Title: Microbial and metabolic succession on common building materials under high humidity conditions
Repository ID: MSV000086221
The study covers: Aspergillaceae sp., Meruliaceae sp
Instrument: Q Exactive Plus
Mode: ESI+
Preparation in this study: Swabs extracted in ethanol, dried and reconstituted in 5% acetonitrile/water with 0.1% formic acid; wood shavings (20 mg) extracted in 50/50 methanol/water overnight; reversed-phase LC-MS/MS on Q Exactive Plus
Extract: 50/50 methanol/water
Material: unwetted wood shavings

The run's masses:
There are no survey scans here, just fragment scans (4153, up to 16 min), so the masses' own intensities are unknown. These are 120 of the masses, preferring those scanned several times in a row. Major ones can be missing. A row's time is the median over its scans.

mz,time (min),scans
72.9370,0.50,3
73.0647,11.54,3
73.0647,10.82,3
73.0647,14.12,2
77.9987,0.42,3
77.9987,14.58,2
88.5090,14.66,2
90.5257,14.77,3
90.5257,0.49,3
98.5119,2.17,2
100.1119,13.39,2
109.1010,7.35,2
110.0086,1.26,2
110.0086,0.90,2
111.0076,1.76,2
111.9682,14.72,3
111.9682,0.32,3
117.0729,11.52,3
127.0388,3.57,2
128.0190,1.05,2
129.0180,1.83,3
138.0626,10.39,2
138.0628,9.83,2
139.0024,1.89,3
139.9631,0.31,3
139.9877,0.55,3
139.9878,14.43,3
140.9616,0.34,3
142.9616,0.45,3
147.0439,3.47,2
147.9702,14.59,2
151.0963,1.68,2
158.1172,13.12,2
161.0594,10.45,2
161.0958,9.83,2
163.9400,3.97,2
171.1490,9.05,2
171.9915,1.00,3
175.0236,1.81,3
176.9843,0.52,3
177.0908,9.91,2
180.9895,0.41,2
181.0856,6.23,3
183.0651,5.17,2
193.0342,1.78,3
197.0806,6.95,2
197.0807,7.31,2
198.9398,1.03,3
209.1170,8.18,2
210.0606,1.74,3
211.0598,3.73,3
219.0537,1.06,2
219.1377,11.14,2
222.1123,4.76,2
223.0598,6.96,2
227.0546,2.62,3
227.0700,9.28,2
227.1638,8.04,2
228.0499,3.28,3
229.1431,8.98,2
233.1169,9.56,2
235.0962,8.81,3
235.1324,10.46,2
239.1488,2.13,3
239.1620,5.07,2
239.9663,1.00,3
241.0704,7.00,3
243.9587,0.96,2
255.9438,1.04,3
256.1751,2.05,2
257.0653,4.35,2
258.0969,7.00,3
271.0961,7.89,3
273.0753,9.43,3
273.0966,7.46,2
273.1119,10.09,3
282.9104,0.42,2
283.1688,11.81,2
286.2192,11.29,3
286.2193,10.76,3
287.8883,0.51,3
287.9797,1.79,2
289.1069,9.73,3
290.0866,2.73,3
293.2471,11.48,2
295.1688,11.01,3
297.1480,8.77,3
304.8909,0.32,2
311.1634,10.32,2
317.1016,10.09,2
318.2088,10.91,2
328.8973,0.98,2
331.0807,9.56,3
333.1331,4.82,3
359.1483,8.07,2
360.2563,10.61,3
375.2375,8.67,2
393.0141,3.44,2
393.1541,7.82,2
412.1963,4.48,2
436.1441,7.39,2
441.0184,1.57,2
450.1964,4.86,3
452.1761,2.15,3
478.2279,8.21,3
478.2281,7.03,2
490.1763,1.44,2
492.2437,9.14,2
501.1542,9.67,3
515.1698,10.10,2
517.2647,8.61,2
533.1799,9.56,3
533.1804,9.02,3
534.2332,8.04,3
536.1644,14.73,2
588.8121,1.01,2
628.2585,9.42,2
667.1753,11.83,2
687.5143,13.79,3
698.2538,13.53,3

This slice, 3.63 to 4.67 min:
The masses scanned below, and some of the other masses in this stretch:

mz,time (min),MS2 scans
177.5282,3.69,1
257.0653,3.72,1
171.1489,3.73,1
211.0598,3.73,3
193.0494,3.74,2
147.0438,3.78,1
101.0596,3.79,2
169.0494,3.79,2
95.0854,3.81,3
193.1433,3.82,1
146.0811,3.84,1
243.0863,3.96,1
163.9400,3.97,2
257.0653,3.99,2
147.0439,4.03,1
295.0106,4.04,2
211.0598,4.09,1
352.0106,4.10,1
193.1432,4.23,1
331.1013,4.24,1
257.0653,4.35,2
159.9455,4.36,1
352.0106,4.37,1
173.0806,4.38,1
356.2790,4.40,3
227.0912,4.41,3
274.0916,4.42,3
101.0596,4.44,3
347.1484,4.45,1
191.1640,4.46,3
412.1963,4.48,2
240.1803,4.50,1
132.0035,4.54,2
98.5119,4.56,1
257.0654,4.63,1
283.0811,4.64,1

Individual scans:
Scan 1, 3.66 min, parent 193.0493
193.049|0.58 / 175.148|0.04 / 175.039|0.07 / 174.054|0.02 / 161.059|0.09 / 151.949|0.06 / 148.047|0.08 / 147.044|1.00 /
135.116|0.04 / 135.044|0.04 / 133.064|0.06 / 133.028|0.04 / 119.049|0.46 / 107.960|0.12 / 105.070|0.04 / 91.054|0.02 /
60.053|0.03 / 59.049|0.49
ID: C10H9O4+; most likely C10H8O4 as [M+H]+. No structure assigned. Estimated probability 0.82.
Peaks: 105.070: C8H9+ (loss of C2O4) | 119.049: C8H7O+ (loss of C2H2O3) | 135.044: C8H7O2+ (loss of C2H2O2) | 147.044: C9H7O2+ (loss of CH2O2) | 175.039: C10H7O3+ (loss of H2O) | 193.049: C10H9O4+ (precursor)

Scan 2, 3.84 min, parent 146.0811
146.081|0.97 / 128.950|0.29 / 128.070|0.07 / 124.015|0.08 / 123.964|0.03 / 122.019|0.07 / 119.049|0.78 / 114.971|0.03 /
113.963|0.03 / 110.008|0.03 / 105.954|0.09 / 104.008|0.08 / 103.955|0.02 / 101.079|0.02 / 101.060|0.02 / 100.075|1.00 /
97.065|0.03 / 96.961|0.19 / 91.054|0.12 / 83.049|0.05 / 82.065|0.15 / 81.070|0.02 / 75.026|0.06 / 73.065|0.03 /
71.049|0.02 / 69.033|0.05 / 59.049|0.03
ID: C6H12NO3+; most likely C6H11NO3 as [M+H]+. No structure assigned.

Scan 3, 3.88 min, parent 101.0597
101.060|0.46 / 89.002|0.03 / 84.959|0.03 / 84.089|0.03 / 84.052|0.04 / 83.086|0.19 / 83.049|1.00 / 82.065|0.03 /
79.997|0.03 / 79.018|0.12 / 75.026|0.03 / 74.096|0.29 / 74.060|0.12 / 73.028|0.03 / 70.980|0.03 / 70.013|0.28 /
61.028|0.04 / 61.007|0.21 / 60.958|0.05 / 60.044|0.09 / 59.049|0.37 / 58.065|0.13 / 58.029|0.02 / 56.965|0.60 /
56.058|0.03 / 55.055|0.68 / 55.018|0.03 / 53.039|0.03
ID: The ion is C5H9O2+. May be an in-source fragment. Estimated probability 1.00.
Peaks: 55.055: C4H7+ (loss of CH2O2) | 59.049: C3H7O+ (loss of C2H2O) | 83.049: C5H7O+ (loss of H2O) | 101.060: C5H9O2+ (precursor)

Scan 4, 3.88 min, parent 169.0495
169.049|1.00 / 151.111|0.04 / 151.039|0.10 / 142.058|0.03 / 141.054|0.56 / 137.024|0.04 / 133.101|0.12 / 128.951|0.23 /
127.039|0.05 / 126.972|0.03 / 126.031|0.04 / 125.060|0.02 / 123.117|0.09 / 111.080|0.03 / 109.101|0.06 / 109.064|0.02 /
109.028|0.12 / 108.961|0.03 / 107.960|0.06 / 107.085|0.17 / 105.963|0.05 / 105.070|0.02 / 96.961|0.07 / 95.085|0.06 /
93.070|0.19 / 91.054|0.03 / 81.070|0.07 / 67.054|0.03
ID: C8H9O4+; most likely C8H8O4 as [M+H]+. No structure assigned. Estimated probability 0.99.
Peaks: 67.054: C5H7+ (loss of C3H2O4) | 81.070: C6H9+ (loss of C2O4) | 91.054: C7H7+ (loss of CH2O4) | 109.028: C6H5O2+ (loss of C2H4O2) | 125.060: C7H9O2+ (loss of CO2) | 127.039: C6H7O3+ (loss of C2H2O) | 137.024: C7H5O3+ (loss of CH4O) | 141.054: C7H9O3+ (loss of CO) | 151.039: C8H7O3+ (loss of H2O) | 169.049: C8H9O4+ (precursor)
Chance of each structure for C8H8O4 [M+H]+: 2,6-Dimethoxyquinone, COC1=CC(=O)C=C(OC)C1=O (0.16) | 2,5-Dimethoxy-1,4-benzoquinone, COC1=CC(=O)C(OC)=CC1=O (0.10) | 4,5-dimethoxycyclohexa-3,5-diene-1,2-dione, COC1=CC(=O)C(=O)C=C1OC (0.04) | 3,5-dimethoxycyclohexa-3,5-diene-1,2-dione, COC1=CC(=O)C(=O)C(OC)=C1 (0.04) | something else (0.66)

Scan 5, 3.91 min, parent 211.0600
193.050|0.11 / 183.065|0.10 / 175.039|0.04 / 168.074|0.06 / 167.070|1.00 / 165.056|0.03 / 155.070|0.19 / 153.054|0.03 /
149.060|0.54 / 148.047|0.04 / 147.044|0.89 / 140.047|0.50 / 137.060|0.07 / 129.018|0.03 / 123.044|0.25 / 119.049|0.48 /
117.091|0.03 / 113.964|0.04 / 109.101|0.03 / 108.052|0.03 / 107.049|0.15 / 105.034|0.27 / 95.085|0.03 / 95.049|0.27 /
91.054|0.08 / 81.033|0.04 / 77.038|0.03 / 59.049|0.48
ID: The ion is C10H11O5+. Estimated probability 1.00.
Peaks: 59.049: C3H7O+ (loss of C7H4O4) | 91.054: C7H7+ (loss of C3H4O5) | 95.049: C6H7O+ (loss of C4H4O4) | 105.034: C7H5O+ (loss of C3H6O4) | 107.049: C7H7O+ (loss of C3H4O4) | 119.049: C8H7O+ (loss of C2H4O4) | 123.044: C7H7O2+ (loss of C3H4O3) | 137.060: C8H9O2+ (loss of C2H2O3) | 140.047: C7H8O3+• | 147.044: C9H7O2+ (loss of CH2O2 + H2O) | 149.060: C9H9O2+ (loss of CH2O3) | 155.070: C8H11O3+ (loss of C2O2) | 167.070: C9H11O3+ (loss of CO2) | 175.039: C10H7O3+ (loss of 2 H2O) | 183.065: C9H11O4+ (loss of CO) | 193.050: C10H9O4+ (loss of H2O)

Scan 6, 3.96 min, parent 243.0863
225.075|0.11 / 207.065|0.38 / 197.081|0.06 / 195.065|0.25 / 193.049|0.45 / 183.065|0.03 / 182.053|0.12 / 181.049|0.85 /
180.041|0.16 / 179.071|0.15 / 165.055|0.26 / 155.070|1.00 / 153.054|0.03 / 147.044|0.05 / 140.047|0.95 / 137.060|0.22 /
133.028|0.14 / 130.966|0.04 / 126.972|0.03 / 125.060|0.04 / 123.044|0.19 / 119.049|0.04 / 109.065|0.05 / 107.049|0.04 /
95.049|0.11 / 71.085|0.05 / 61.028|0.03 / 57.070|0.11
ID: C11H15O6+; most likely C11H14O6 as [M+H]+. No structure assigned. Estimated probability 0.98. Class: Organooxygen compounds.
Peaks: 57.070: C4H9+ (loss of C7H6O6) | 71.085: C5H11+ (loss of C6H4O6) | 95.049: C6H7O+ (loss of C5H8O5) | 107.049: C7H7O+ (loss of C4H8O5) | 109.065: C7H9O+ (loss of C4H6O5) | 123.044: C7H7O2+ (loss of C4H8O4) | 133.028: C8H5O2+ | 137.060: C8H9O2+ (loss of C3H6O4) | 140.047: C7H8O3+• | 147.044: C9H7O2+ | 155.070: C8H11O3+ (loss of C3H4O3) | 165.055: C9H9O3+ (loss of C2H6O3) | 179.071: C10H11O3+ (loss of CH2O2 + H2O) | 180.041: C9H8O4+• | 181.049: C9H9O4+ (loss of C2H6O2) | 193.049: C10H9O4+ | 195.065: C10H11O4+ (loss of CH4O2) | 197.081: C10H13O4+ (loss of CH2O2) | 207.065: C11H11O4+ (loss of 2 H2O) | 225.075: C11H13O5+ (loss of H2O)
Chance of each structure for C11H14O6 [M+H]+: 2,3-dihydroxy-1-(4-hydroxy-3,5-dimethoxyphenyl)propan-1-one, COc1cc(C(=O)C(O)CO)cc(OC)c1O (0.48) | methyl 2-hydroxy-2-(4-hydroxy-3,5-dimethoxyphenyl)acetate, COC(=O)C(O)c1cc(OC)c(O)c(OC)c1 (0.04) | something else (0.48)

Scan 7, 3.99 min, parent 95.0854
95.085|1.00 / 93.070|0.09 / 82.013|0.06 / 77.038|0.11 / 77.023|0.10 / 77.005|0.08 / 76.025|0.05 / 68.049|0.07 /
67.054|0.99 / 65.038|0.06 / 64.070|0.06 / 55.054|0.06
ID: The ion is C7H11+. A better scan would help confirm this. Estimated probability 0.98.
Peaks: 55.054: C4H7+ (loss of C3H4) | 65.038: C5H5+ (loss of C2H6) | 67.054: C5H7+ (loss of C2H4) | 95.085: C7H11+ (precursor)

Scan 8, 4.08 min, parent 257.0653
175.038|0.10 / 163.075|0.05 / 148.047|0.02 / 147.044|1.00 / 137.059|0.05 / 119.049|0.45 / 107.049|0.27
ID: Likely Piscidic Acid, O=C(O)C(O)C(O)(Cc1ccc(O)cc1)C(=O)O (C11H12O7, [M+H]+). Estimated probability 0.72.
Peaks: 107.049: C7H7O+ hydroxybenzyl | 119.049: C8H7O+ (loss of C3H6O6) | 137.059: C8H9O2+ (loss of C3H4O5) | 147.044: C9H7O2+ (loss of C2H6O5) | 175.038: C10H7O3+
Chance of each structure for C11H12O7 [M+H]+: Piscidic Acid, O=C(O)C(O)C(O)(Cc1ccc(O)cc1)C(=O)O (0.72) | something else (0.28)

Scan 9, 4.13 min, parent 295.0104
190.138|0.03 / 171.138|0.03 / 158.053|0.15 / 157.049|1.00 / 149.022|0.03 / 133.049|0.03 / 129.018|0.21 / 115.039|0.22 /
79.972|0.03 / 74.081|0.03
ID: By mass alone: 115.039 C5H7O3+. Formula candidates: C9H11O9S+, score 0.13. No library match.

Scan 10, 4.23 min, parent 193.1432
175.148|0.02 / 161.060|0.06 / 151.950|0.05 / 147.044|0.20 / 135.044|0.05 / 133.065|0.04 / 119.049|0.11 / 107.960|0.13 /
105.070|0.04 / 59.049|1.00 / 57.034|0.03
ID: C9H21O4+; most likely C9H20O4 as [M+H]+. No structure assigned. Estimated probability 0.94.
Peaks: 59.049: C3H7O+ (loss of C6H14O3)
Chance of each structure for C9H20O4 [M+H]+: 2-[2-(2-hydroxypropoxy)propoxy]propan-1-ol, CC(O)COC(C)COC(C)CO (0.26) | 3-[3-(3-hydroxypropoxy)propoxy]propan-1-ol, OCCCOCCCOCCCO (0.03) | something else (0.71)

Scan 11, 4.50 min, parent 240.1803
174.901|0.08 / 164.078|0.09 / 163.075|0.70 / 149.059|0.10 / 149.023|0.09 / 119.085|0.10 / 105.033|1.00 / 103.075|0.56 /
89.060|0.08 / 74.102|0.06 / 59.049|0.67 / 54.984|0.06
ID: The ion is C10H26NO5+.

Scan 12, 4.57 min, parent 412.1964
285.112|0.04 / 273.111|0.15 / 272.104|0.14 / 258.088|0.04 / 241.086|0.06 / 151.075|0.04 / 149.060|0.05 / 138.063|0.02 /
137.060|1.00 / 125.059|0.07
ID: C20H30NO8+; most likely C20H26O8 as [M+NH4]+. No structure assigned. Estimated probability 0.78.
Peaks: 125.059: C7H9O2+ | 137.060: C8H9O2+ | 149.060: C9H9O2+ | 285.112: C17H17O4+

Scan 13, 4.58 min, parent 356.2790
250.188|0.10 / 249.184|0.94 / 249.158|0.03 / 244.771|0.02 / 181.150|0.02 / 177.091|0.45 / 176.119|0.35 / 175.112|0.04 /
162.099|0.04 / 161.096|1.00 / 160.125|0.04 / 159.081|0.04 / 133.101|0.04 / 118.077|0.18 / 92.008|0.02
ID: Tentatively 1,4-bis(2-tert-butylperoxypropan-2-yl)benzene, CC(C)(C)OOC(C)(C)c1ccc(C(C)(C)OOC(C)(C)C)cc1 (C20H34O4, [M+NH4]+). Estimated probability 0.57.
Peaks: 118.077: C9H10+• | 161.096: C11H13O+ | 176.119: C12H16O+• | 177.091: C11H13O2+
Chance of each structure for C20H34O4 [M+NH4]+: 1,4-bis(2-tert-butylperoxypropan-2-yl)benzene, CC(C)(C)OOC(C)(C)c1ccc(C(C)(C)OOC(C)(C)C)cc1 (0.57) | something else (0.43)

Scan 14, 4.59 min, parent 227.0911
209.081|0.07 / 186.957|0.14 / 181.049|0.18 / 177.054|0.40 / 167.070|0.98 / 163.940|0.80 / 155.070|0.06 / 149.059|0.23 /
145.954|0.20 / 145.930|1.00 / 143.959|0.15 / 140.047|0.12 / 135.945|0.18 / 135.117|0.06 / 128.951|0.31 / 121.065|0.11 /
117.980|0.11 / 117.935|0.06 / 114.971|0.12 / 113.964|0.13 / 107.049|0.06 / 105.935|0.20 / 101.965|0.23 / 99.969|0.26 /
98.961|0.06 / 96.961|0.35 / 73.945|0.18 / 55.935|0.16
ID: C11H15O5+; most likely C11H14O5 as [M+H]+. No structure assigned. Much of the strong signal is not assigned to this ion.

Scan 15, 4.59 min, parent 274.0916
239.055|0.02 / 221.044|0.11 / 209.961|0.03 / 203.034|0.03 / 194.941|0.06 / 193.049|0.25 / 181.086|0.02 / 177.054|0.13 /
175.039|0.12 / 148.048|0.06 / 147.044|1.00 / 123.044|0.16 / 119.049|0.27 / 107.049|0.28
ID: Tentatively Piscidic Acid, O=C(O)C(O)C(O)(Cc1ccc(O)cc1)C(=O)O or a related isomer (C11H12O7, [M+NH4]+). Estimated probability 0.64.
Peaks: 107.049: C7H7O+ (loss of C4H9NO6) | 119.049: C8H7O+ (loss of C3H9NO6) | 123.044: C7H7O2+ (loss of C4H9NO5) | 147.044: C9H7O2+ | 175.039: C10H7O3+ | 177.054: C10H9O3+ | 193.049: C10H9O4+ | 221.044: C11H9O5+ (loss of 2 H2O + NH3)
Chance of each structure for C11H12O7 [M+NH4]+: Piscidic Acid, O=C(O)C(O)C(O)(Cc1ccc(O)cc1)C(=O)O (0.49) | O=C(O)Cc1ccc(O)c(C(O)C(O)C(=O)O)c1 (0.05) | something else (0.46)

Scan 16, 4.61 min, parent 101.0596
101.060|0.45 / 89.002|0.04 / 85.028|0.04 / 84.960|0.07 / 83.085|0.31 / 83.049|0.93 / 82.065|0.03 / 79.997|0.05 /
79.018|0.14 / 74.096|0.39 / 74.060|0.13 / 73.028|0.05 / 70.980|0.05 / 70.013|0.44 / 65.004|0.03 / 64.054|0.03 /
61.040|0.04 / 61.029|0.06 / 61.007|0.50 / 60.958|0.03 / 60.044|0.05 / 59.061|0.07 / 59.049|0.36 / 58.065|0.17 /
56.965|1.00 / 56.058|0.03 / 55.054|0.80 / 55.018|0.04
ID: The ion is C5H9O2+. May be an in-source fragment.

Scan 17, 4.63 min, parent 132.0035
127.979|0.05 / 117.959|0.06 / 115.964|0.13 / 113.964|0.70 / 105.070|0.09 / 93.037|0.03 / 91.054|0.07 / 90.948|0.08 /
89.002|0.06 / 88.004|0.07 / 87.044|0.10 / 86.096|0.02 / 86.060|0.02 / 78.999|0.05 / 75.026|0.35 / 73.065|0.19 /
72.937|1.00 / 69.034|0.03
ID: No confident formula. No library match.

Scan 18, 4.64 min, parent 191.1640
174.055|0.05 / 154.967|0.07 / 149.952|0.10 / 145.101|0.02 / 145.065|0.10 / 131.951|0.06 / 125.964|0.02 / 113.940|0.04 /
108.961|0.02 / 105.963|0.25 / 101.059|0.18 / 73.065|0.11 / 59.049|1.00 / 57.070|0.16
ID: C10H23O3+; most likely C10H22O3 as [M+H]+. No structure assigned. Estimated probability 0.80. Class: Organooxygen compounds.
Peaks: 57.070: C4H9+ (loss of C6H14O3) | 59.049: C3H7O+ (loss of C7H16O2) | 73.065: C4H9O+ (loss of C6H14O2) | 101.059: C5H9O2+
Chance of each structure for C10H22O3 [M+H]+: 1-(1-butoxypropan-2-yloxy)propan-2-ol, CCCCOCC(C)OCC(C)O (0.18) | 2-(2-butoxypropoxy)propan-1-ol, CCCCOC(C)COC(C)CO (0.05) | something else (0.77)

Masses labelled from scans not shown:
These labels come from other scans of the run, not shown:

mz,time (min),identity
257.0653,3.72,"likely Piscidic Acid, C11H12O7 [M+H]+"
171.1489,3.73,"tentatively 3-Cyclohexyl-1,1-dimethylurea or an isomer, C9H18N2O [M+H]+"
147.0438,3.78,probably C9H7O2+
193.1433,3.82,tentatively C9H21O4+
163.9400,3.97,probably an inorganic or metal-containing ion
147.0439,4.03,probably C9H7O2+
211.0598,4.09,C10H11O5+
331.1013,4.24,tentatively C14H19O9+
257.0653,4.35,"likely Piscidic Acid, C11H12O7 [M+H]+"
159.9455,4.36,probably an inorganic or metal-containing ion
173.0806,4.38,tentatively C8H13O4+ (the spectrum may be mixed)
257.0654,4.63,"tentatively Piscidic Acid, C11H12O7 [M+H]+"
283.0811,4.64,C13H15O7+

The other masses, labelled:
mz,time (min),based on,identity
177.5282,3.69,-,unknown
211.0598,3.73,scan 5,C10H11O5+
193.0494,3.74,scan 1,probably C10H8O4 [M+H]+
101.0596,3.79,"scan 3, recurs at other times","C5H9O2+ (perhaps background, or a peak's tail)"
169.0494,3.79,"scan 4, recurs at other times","probably C8H8O4 [M+H]+ (perhaps background, or a peak's tail)"
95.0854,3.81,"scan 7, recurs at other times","probably C7H11+ (perhaps background, or a peak's tail)"
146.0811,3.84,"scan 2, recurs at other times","probably C6H11NO3 [M+H]+ (perhaps background, or a peak's tail)"
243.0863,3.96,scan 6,probably C11H14O6 [M+H]+
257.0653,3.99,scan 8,"likely Piscidic Acid, C11H12O7 [M+H]+"
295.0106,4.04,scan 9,unknown
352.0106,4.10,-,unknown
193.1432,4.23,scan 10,probably C9H20O4 [M+H]+
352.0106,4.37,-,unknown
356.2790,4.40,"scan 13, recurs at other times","tentatively 1,4-bis(2-tert-butylperoxypropan-2-yl)benzene, C20H34O4 [M+NH4]+, usually a lab contaminant (perhaps background, or a peak's tail)"
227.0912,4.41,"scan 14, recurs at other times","probably C11H14O5 [M+H]+ (the spectrum may be mixed) (perhaps background, or a peak's tail)"
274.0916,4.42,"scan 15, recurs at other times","tentatively Piscidic Acid or an isomer, C11H12O7 [M+NH4]+ (perhaps background, or a peak's tail)"
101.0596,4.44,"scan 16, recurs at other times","probably C5H9O2+ (perhaps background, or a peak's tail)"
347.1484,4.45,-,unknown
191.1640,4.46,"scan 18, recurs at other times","probably C10H22O3 [M+H]+ (perhaps background, or a peak's tail)"
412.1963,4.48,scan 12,probably C20H26O8 [M+NH4]+
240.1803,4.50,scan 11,probably C10H26NO5+
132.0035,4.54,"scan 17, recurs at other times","unknown (perhaps background, or a peak's tail)"
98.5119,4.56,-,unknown